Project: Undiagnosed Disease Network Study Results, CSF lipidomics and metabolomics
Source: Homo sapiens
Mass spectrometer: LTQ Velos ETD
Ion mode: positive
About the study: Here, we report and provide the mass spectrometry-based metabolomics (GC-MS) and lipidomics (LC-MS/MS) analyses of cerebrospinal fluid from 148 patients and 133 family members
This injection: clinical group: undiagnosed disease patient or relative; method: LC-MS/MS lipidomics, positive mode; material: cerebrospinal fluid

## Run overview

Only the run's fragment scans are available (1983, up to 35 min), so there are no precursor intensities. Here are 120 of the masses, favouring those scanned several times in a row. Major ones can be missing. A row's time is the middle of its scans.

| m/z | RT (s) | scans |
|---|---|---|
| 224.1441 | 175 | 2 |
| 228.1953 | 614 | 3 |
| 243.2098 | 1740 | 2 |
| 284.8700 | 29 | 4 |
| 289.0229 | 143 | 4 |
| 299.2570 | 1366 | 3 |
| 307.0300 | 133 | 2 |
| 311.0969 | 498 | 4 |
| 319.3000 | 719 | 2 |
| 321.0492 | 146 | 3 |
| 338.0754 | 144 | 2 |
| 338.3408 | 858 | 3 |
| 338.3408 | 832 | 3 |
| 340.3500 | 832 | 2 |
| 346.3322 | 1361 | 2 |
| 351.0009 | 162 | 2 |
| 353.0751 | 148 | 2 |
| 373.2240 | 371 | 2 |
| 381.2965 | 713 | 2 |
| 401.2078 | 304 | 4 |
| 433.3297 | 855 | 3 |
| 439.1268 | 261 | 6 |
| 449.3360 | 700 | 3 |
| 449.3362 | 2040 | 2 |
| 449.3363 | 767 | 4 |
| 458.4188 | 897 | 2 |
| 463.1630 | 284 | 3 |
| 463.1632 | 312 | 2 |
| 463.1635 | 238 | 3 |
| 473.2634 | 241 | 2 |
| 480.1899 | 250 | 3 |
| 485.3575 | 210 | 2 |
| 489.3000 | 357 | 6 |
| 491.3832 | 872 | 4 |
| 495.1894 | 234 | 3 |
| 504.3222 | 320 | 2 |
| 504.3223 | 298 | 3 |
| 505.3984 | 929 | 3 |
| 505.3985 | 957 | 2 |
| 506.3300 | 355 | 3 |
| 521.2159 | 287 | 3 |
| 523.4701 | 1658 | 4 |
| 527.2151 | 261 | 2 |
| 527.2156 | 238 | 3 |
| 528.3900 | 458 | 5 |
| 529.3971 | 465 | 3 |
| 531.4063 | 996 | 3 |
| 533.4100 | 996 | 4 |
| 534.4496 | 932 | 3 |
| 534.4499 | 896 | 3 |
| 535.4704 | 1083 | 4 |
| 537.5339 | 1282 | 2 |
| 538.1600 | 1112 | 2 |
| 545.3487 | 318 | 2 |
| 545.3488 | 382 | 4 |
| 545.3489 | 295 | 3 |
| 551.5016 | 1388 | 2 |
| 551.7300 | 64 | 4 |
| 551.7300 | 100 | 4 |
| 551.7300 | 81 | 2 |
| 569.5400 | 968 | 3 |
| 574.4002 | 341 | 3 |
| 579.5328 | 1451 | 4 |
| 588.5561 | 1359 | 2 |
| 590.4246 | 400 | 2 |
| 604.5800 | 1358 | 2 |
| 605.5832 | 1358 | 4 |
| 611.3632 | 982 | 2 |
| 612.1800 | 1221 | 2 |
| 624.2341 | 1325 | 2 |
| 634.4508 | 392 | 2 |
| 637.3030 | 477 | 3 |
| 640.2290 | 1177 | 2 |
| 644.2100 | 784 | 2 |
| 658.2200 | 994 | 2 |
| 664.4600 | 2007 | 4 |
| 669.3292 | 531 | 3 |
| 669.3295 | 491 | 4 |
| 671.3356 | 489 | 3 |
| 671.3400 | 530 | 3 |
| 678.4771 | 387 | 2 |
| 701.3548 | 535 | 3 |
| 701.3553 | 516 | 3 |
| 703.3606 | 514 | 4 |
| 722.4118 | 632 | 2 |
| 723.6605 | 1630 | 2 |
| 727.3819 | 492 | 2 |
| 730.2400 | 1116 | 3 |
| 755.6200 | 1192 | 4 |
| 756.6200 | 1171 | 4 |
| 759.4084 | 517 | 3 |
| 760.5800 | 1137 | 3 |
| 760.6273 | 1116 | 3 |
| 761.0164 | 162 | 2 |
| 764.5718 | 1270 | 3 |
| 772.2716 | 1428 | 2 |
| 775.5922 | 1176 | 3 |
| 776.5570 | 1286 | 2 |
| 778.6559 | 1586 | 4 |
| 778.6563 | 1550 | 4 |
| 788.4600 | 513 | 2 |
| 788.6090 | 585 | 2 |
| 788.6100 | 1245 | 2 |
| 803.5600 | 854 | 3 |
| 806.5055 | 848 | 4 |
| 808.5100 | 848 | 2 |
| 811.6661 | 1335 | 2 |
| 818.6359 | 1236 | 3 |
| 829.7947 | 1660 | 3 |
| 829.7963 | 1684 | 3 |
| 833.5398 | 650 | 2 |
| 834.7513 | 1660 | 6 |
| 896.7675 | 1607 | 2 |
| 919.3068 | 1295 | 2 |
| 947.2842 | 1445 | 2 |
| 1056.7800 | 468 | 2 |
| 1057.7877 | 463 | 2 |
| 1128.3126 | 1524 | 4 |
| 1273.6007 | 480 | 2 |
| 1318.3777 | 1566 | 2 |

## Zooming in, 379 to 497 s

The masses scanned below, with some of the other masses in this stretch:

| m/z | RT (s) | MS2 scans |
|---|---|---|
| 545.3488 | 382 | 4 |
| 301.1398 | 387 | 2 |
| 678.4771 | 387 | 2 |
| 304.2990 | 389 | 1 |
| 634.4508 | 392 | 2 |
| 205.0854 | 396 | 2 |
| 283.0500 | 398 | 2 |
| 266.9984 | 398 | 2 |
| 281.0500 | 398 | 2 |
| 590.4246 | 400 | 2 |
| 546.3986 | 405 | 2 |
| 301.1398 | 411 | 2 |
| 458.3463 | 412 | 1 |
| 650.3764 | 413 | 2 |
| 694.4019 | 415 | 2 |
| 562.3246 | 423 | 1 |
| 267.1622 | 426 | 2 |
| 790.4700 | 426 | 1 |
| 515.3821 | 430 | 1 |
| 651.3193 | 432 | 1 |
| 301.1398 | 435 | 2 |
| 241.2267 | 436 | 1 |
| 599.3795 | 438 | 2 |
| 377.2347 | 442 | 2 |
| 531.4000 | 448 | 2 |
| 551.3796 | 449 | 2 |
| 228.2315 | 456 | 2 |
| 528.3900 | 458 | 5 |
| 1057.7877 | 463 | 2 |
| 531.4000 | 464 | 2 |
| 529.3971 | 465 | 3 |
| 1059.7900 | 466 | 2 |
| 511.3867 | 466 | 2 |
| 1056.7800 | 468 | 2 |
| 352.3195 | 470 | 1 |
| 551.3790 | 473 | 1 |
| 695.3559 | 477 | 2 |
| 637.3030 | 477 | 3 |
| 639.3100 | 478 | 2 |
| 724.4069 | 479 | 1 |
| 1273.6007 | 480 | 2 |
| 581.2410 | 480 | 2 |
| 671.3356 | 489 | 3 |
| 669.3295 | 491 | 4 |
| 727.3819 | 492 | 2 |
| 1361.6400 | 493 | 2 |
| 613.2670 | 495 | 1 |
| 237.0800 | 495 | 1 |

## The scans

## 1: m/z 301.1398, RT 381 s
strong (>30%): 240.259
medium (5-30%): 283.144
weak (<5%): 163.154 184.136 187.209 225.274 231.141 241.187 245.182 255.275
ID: Ion formula C16H22NaO4+; adduct and structure open. This ion alone may not settle the call.

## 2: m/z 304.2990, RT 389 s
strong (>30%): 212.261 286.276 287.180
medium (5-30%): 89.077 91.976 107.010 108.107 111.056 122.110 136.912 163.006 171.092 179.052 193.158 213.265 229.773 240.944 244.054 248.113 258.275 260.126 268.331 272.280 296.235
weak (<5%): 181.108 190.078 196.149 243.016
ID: Best ion formula, uncertain: C21H38N+.

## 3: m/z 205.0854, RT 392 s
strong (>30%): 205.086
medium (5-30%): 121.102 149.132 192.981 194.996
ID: Best ion formula, uncertain: C12H13O3+. This scan alone may not settle the call.

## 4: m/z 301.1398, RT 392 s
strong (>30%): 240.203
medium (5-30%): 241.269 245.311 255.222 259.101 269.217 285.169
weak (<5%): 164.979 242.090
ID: Best ion formula, uncertain: C16H22NaO4+. This ion alone may not settle the call.

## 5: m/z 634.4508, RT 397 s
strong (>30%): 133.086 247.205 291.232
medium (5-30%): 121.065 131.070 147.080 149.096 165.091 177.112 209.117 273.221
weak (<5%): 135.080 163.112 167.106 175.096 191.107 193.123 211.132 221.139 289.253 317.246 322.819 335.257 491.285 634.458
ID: Tentatively Nonoxynol-9, CCCCCCCCCc1ccc(OCCOCCOCCOCCOCCOCCOCCOCCOCCO)cc1 (C33H60O10, [M+NH4]+). Class: Phenol ethers.
Peak assignments:
  121.065 = C8H9O+
  131.070 = C6H11O3+
  133.086 = C6H13O3+
  147.080 = C10H11O+
  149.096 = C10H13O+
  163.112 = C11H15O+
  165.091 = C10H13O2+
  177.112 = C8H17O4+
  191.107 = C12H15O2+
  209.117 = C12H17O3+
  247.205 = C17H27O+
  273.221 = C19H29O+
  291.232 = C19H31O2+
  335.257 = C21H35O3+
  634.458 = C33H64NO10+ precursor
Ranked candidates for C33H60O10 [M+NH4]+:
  0.52 Nonoxynol-9, CCCCCCCCCc1ccc(OCCOCCOCCOCCOCCOCCOCCOCCOCCO)cc1
  0.07 CCC(C)CCC(CC)c1ccc(OCCOCCOCCOCCOCCOCCOCCOCCOCCO)cc1
  0.06 CCC(C)CC(C)(CC)c1ccc(OCCOCCOCCOCCOCCOCCOCCOCCOCCO)cc1
  0.05 CCCCCCC(C)(C)c1ccc(OCCOCCOCCOCCOCCOCCOCCOCCOCCO)cc1
  0.30 not listed

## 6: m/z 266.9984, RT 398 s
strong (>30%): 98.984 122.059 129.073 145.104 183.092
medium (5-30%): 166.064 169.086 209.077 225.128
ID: No confident formula. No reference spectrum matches.

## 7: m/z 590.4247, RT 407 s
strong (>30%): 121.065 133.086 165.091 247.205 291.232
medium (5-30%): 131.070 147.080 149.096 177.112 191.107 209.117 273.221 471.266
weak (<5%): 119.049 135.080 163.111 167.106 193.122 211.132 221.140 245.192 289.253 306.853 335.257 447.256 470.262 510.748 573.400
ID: Tentatively CCCCCCCCCc1ccc(OCCOCCOCCOCCOCCOCCOCCOCCO)cc1 or a related isomer (C31H56O9, [M+NH4]+).
Peak assignments:
  121.065 = C8H9O+
  131.070 = C6H11O3+
  135.080 = C9H11O+
  147.080 = C10H11O+
  149.096 = C10H13O+
  163.111 = C11H15O+
  165.091 = C10H13O2+
  191.107 = C12H15O2+
  209.117 = C12H17O3+
  247.205 = C17H27O+
  273.221 = C19H29O+
  291.232 = C19H31O2+
Ranked candidates for C31H56O9 [M+NH4]+:
  0.32 CCCCCCCCCc1ccc(OCCOCCOCCOCCOCCOCCOCCOCCO)cc1
  0.06 CCCCCCC(C)(C)c1ccc(OCCOCCOCCOCCOCCOCCOCCOCCO)cc1
  0.04 CCC(C)CCC(CC)c1ccc(OCCOCCOCCOCCOCCOCCOCCOCCO)cc1
  0.04 CCCCC(CCCC)c1ccc(OCCOCCOCCOCCOCCOCCOCCOCCO)cc1
  0.03 CCCCCC(C)(CC)c1ccc(OCCOCCOCCOCCOCCOCCOCCOCCO)cc1
  0.51 not listed

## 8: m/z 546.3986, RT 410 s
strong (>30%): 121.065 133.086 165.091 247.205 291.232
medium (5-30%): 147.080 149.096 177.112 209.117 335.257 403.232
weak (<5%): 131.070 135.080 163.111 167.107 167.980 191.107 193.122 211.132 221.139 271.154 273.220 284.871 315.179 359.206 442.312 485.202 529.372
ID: Tentatively CCCCCCCCCc1ccc(OCCOCCOCCOCCOCCOCCOCCO)cc1 or a related isomer (C29H52O8, [M+NH4]+).
Peak assignments:
  121.065 = C8H9O+
  135.080 = C9H11O+
  147.080 = C10H11O+
  149.096 = C10H13O+
  163.111 = C11H15O+
  165.091 = C10H13O2+
  209.117 = C12H17O3+
  247.205 = C17H27O+
  273.220 = C19H29O+
  291.232 = C19H31O2+
  315.179 = C16H27O6+
  403.232 = C20H35O8+
  529.372 = C29H53O8+ loss of NH3
Ranked candidates for C29H52O8 [M+NH4]+:
  0.21 CCCCCCCCCc1ccc(OCCOCCOCCOCCOCCOCCOCCO)cc1
  0.17 CCCCCCC(C)(C)c1ccc(OCCOCCOCCOCCOCCOCCOCCO)cc1
  0.62 not listed

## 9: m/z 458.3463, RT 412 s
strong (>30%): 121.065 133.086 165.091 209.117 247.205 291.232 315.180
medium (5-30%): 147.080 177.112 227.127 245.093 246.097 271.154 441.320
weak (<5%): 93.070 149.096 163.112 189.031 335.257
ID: Ion C25H48NO6+, likely [M+NH4]+ of C25H44O6; structure open. Class: Benzene and substituted derivatives.
Peak assignments:
  121.065 = C8H9O+
  147.080 = C10H11O+
  165.091 = C10H13O2+
  209.117 = C12H17O3+
  227.127 = C12H19O4+
  246.097 = C10H16NO6+
  247.205 = C17H27O+
  271.154 = C14H23O5+
  315.180 = C16H27O6+
  441.320 = C25H45O6+ loss of NH3
Ranked candidates for C25H44O6 [M+NH4]+:
  0.43 CCCCCCC(C)(C)c1ccc(OCCOCCOCCOCCOCCO)cc1
  0.11 CCCCCCCCCc1ccc(OCCOCCOCCOCCOCCO)cc1
  0.04 CCCCCC(C)(CC)c1ccc(OCCOCCOCCOCCOCCO)cc1
  0.04 CCC(C)CCC(CC)c1ccc(OCCOCCOCCOCCOCCO)cc1
  0.38 not listed

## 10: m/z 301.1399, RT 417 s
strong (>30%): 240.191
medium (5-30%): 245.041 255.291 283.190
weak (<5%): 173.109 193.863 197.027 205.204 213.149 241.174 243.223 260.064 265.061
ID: Ion formula C16H22NaO4+; adduct and structure open. This ion alone may not settle the call.

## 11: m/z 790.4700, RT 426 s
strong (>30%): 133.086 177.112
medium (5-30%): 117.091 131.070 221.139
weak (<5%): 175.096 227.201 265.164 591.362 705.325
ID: Fragments with one fitting formula: 133.086 C6H13O3+, 131.070 C6H11O3+, 117.091 C6H13O2+. No confident formula. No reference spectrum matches.

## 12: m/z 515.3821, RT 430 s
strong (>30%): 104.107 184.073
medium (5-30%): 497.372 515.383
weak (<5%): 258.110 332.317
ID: Neutral losses: H2O to 497.372. Ranked ion formulas (unconfirmed): C31H51N2O4+ 0.79. If right, neutral C31H50N2O4, [M+H]+. If C31H51N2O4+: peaks explained: 497.372 C31H49N2O3+, 104.107 C5H14NO+. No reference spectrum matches.

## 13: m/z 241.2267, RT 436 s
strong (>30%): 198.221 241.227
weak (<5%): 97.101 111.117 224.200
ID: Ion C14H29N2O+, likely [M+H]+ of C14H28N2O; structure open.
Peak assignments:
  97.101 = C7H13+
  198.221 = C13H28N+ loss of HNCO
  224.200 = C14H26NO+ loss of NH3
  241.227 = C14H29N2O+ precursor
Ranked candidates for C14H28N2O [M+H]+:
  0.19 1,3-diazacyclohexadecan-2-one, O=C1NCCCCCCCCCCCCCN1
  0.81 not listed

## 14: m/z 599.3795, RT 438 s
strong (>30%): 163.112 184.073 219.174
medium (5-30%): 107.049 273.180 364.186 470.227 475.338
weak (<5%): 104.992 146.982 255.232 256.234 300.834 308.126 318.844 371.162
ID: Fragments with one fitting formula: 163.112 C11H15O+, 107.049 C7H7O+. No confident formula. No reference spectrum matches.

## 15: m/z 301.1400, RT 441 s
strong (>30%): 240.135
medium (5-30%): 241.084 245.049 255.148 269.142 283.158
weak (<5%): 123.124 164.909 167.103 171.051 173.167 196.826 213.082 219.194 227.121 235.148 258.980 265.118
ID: Best ion formula, uncertain: C16H22NaO4+.
Peak assignments:
  240.135 = C13H20O4+•
  241.084 = C13H14NaO3+ loss of C3H8O

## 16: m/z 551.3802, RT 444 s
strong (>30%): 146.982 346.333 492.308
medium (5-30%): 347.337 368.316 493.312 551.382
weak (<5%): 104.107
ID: Best ion formula, uncertain: C32H52N2NaO4+. This ion alone may not settle the call.
Peak assignments:
  346.333 = C23H42N2+•
  368.316 = C22H42NO3+
  492.308 = C29H43NNaO4+ loss of C3H9N
  551.382 = C32H52N2NaO4+ precursor

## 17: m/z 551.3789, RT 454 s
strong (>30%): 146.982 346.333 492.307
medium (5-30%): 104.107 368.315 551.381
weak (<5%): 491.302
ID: Best ion formula, uncertain: C32H52N2NaO4+. This ion alone may not settle the call.
Peak assignments:
  104.107 = C5H14NO+
  368.315 = C22H42NO3+
  492.307 = C29H43NNaO4+ loss of C3H9N
  551.381 = C32H52N2NaO4+ precursor

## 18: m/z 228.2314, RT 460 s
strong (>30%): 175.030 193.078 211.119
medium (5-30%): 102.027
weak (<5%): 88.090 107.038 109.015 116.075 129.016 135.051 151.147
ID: Best ion formula, uncertain: C14H30NO+. This scan alone may not settle the call. Some main peaks are unassigned, so the spectrum may be mixed.

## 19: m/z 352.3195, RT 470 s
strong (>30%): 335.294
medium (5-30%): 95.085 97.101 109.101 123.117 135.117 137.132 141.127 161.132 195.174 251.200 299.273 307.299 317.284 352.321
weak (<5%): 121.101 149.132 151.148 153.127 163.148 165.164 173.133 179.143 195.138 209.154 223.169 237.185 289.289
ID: Ion formula C22H42NO2+; adduct and structure open.
Peak assignments:
  95.085 = C7H11+
  97.101 = C7H13+
  109.101 = C8H13+
  121.101 = C9H13+
  123.117 = C9H15+
  135.117 = C10H15+
  137.132 = C10H17+
  141.127 = C9H17O+
  151.148 = C11H19+
  161.132 = C12H17+
  195.174 = C13H23O+
  251.200 = C16H27O2+
  299.273 = C22H35+ loss of 2 H2O + NH3
  307.299 = C21H39O+ loss of CH3NO
  317.284 = C22H37O+ loss of H2O + NH3
  335.294 = C22H39O2+ loss of NH3
  352.321 = C22H42NO2+ precursor

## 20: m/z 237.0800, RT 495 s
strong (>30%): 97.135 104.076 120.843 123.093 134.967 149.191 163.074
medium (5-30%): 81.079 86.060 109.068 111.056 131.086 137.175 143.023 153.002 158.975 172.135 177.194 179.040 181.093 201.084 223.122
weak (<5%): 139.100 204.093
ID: Fragments with one fitting formula: 131.086 C10H11+, 111.056 C5H7N2O+. No confident formula. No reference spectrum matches.

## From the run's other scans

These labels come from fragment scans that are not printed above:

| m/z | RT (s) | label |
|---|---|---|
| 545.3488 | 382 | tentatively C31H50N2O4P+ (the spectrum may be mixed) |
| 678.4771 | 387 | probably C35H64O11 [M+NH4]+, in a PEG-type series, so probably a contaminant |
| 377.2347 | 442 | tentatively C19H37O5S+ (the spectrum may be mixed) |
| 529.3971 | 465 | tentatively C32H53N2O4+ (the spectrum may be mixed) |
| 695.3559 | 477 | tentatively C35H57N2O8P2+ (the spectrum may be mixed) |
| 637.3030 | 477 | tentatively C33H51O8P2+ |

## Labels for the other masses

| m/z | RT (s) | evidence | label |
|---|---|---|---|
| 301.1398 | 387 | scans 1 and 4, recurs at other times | probably C16H22NaO4+ (perhaps background, or a peak's tail) |
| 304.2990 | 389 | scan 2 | tentatively C21H38N+ |
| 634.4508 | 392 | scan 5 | tentatively Nonoxynol-9, C33H60O10 [M+NH4]+, usually a lab contaminant |
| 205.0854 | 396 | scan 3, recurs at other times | tentatively C12H13O3+ (perhaps background, or a peak's tail) |
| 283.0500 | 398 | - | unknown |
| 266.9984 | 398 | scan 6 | unknown |
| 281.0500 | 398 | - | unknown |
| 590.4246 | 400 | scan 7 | tentatively CCCCCCCCCc1ccc(OCCOCCOCCOCCOCCOCCOCCOCCO)cc1 or an isomer, C31H56O9 [M+NH4]+, usually a lab contaminant |
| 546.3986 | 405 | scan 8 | tentatively CCCCCCCCCc1ccc(OCCOCCOCCOCCOCCOCCOCCO)cc1 or an isomer, C29H52O8 [M+NH4]+, usually a lab contaminant |
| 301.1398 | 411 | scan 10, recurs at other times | probably C16H22NaO4+ (perhaps background, or a peak's tail) |
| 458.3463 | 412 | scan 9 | probably C25H44O6 [M+NH4]+ |
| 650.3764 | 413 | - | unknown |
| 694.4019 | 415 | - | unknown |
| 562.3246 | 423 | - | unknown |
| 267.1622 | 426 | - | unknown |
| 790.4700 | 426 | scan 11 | unknown |
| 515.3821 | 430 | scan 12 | unknown |
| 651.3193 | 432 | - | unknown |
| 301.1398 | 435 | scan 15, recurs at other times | tentatively C16H22NaO4+ (perhaps background, or a peak's tail) |
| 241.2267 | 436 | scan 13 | probably C14H28N2O [M+H]+ |
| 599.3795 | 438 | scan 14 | unknown |
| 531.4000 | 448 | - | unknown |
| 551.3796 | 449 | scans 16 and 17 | tentatively C32H52N2NaO4+ |
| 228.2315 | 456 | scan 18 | tentatively C14H30NO+ (the spectrum may be mixed) |
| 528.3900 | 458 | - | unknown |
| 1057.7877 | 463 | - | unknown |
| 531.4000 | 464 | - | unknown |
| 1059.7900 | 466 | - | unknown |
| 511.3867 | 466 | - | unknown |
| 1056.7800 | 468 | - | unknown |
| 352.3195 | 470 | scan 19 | C22H42NO2+ |
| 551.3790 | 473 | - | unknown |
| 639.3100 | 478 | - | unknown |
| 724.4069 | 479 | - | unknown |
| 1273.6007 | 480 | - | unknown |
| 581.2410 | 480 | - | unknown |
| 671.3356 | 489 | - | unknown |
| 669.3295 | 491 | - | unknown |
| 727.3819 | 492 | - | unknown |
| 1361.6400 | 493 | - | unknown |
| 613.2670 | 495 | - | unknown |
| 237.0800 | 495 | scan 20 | unknown |